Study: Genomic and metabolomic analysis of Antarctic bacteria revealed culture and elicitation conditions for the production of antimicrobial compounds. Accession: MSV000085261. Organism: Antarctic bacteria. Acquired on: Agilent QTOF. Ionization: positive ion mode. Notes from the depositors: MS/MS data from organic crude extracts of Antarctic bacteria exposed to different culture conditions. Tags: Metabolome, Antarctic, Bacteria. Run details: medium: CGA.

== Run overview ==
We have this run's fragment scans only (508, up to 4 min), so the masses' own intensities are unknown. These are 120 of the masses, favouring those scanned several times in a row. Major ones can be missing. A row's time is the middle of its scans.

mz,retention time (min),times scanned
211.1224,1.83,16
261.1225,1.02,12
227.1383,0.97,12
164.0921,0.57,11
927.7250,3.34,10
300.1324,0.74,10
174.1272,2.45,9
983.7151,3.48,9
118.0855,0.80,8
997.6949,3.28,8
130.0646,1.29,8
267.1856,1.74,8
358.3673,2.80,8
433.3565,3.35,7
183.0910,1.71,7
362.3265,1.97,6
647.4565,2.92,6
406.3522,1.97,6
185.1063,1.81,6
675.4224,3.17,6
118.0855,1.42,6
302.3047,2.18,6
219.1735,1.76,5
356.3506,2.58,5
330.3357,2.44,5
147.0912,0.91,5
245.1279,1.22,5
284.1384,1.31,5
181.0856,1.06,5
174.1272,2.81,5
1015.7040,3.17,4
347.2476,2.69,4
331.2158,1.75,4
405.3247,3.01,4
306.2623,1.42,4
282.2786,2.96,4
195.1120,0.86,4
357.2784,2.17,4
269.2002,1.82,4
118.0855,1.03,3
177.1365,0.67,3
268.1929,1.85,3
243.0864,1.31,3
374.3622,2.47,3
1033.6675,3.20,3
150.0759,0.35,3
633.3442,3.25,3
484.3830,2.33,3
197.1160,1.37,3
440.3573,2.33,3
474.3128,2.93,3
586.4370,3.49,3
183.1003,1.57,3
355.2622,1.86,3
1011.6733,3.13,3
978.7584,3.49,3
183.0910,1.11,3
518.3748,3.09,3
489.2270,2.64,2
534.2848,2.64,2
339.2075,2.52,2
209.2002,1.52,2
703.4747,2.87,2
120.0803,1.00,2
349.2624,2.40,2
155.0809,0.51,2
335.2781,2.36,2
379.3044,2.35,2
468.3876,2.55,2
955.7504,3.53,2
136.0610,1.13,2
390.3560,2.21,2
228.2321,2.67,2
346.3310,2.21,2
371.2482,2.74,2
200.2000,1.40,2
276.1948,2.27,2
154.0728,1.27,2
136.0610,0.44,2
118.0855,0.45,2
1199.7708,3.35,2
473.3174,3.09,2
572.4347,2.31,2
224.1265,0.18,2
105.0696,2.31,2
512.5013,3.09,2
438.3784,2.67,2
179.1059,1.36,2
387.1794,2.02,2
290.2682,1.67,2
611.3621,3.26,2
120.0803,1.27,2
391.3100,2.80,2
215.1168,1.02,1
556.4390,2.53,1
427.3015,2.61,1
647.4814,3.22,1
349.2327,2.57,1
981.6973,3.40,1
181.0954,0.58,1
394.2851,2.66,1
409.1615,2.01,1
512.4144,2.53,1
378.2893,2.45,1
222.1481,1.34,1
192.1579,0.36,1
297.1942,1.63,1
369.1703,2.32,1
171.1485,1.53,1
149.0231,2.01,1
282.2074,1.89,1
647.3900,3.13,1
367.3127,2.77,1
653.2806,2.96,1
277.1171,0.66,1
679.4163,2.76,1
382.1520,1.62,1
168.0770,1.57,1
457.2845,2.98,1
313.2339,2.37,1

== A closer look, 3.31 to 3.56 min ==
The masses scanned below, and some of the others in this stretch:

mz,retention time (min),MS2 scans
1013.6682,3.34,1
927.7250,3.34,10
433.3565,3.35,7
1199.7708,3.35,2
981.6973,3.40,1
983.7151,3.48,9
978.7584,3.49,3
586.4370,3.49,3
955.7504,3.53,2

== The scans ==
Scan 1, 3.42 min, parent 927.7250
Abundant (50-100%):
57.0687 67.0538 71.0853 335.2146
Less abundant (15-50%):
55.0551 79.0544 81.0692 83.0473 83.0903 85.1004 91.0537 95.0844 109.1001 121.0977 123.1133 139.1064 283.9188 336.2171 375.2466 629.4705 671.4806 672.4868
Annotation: Tentative composition C57H99O9+.

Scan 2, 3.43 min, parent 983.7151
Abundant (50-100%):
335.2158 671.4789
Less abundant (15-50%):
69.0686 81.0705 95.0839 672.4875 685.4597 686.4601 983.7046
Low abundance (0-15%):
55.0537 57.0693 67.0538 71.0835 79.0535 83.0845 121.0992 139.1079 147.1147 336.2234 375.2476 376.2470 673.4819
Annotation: Ion C57H100NaO11+, likely [M+Na]+ of C57H100O11; structure open. Class: Glycerolipids.

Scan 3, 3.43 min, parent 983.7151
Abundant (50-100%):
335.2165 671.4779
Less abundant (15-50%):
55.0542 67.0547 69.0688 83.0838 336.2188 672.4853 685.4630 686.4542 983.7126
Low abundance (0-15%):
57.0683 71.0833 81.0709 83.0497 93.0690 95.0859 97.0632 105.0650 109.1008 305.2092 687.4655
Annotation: Ion C57H100NaO11+, likely [M+Na]+ of C57H100O11; structure open.

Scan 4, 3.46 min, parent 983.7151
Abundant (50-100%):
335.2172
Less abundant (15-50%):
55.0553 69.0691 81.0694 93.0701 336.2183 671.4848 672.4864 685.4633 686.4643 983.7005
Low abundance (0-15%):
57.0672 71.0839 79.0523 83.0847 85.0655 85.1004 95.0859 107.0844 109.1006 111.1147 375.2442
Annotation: Ion C57H100NaO11+, likely [M+Na]+ of C57H100O11; structure open. Class: Glycerolipids.

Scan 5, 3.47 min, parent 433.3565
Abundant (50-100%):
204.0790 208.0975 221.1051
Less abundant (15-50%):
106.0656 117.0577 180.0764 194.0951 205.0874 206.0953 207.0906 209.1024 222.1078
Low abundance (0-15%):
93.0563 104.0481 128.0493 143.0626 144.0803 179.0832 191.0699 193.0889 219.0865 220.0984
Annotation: Ion C30H45N2+, likely [M+H]+ of C30H44N2; structure open.

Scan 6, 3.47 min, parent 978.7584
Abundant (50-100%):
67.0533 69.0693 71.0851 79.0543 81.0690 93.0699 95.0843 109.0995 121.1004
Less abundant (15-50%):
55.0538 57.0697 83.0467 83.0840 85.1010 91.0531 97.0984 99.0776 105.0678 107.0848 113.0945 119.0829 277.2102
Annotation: Elutes with scan 2, and the two masses fit one molecule, C57H100O11, as [M+Na]+ there and [M+NH4]+ here. That would make the ion C57H104NO11+.

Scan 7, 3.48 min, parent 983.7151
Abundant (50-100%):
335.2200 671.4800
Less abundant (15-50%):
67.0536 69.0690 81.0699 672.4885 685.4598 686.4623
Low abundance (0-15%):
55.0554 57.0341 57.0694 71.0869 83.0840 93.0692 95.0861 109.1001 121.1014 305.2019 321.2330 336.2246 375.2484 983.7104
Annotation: Ion C57H100NaO11+, likely [M+Na]+ of C57H100O11; structure open. Class: Glycerolipids.

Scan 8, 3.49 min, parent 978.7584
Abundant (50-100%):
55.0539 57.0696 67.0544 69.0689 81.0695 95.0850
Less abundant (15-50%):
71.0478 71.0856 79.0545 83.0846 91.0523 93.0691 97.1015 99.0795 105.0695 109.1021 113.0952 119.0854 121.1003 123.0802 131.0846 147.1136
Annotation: Elutes with scan 2, and the two masses fit one molecule, C57H100O11, as [M+Na]+ there and [M+NH4]+ here. So this ion is probably C57H104NO11+.

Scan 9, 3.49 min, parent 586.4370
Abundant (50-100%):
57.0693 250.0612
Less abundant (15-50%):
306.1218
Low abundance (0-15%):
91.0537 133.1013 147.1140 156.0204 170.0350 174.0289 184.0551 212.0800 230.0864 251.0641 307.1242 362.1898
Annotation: Tentative composition C36H61NO3P+. Class: Benzene and substituted derivatives.

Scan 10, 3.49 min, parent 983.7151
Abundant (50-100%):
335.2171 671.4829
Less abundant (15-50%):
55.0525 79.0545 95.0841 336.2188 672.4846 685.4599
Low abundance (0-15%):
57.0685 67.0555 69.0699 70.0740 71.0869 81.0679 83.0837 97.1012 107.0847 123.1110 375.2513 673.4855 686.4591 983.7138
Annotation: Ion C57H100NaO11+, likely [M+Na]+ of C57H100O11; structure open. Class: Glycerolipids.

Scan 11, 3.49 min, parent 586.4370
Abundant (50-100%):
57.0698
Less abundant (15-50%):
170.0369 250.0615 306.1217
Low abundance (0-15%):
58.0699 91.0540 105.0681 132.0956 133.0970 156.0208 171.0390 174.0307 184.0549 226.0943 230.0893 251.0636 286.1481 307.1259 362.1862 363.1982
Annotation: Tentative composition C36H61NO3P+. Class: Benzene and substituted derivatives.

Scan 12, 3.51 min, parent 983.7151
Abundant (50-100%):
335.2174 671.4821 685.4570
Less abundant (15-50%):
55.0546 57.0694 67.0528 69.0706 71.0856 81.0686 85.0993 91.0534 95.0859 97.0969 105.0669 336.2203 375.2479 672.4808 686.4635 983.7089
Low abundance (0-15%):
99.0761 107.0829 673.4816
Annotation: Ion C57H100NaO11+, likely [M+Na]+ of C57H100O11; structure open. Class: Glycerolipids.

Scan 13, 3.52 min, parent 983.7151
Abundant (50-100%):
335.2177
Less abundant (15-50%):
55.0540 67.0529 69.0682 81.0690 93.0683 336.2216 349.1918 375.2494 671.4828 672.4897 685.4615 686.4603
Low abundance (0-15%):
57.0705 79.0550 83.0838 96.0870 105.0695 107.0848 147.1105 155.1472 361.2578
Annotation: Tentative composition C57H100NaO11+.

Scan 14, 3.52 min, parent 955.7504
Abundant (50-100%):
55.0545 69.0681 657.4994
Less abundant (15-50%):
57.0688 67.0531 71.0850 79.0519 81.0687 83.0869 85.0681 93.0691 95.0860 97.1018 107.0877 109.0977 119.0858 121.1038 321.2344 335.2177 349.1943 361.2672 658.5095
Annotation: Ion C57H104NaO9+, likely [M+Na]+ of C57H104O9; structure open. Class: Glycerolipids. This scan alone may not settle the call.

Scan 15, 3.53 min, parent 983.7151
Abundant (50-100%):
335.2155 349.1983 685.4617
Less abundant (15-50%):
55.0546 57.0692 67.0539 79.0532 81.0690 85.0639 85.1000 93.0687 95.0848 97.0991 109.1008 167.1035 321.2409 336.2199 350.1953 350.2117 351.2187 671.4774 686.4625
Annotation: Tentative composition C57H100NaO11+.

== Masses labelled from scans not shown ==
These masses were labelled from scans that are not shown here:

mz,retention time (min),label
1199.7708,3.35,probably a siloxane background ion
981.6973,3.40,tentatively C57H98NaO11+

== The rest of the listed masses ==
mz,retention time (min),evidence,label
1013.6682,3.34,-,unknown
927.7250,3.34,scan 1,tentatively C57H99O9+
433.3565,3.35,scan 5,probably C30H44N2 [M+H]+
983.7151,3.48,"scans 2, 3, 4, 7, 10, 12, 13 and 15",probably C57H100O11 [M+Na]+
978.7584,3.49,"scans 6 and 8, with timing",probably [M+NH4]+ of the molecule that gives 983.7151 (C57H100O11)
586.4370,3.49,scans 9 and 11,tentatively C36H61NO3P+
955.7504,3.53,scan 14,probably C57H104O9 [M+Na]+

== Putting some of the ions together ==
- At 3.48 min, 2 masses probably come from one molecule, C57H100O11: 983.7151 [M+Na]+ and 978.7584 [M+NH4]+.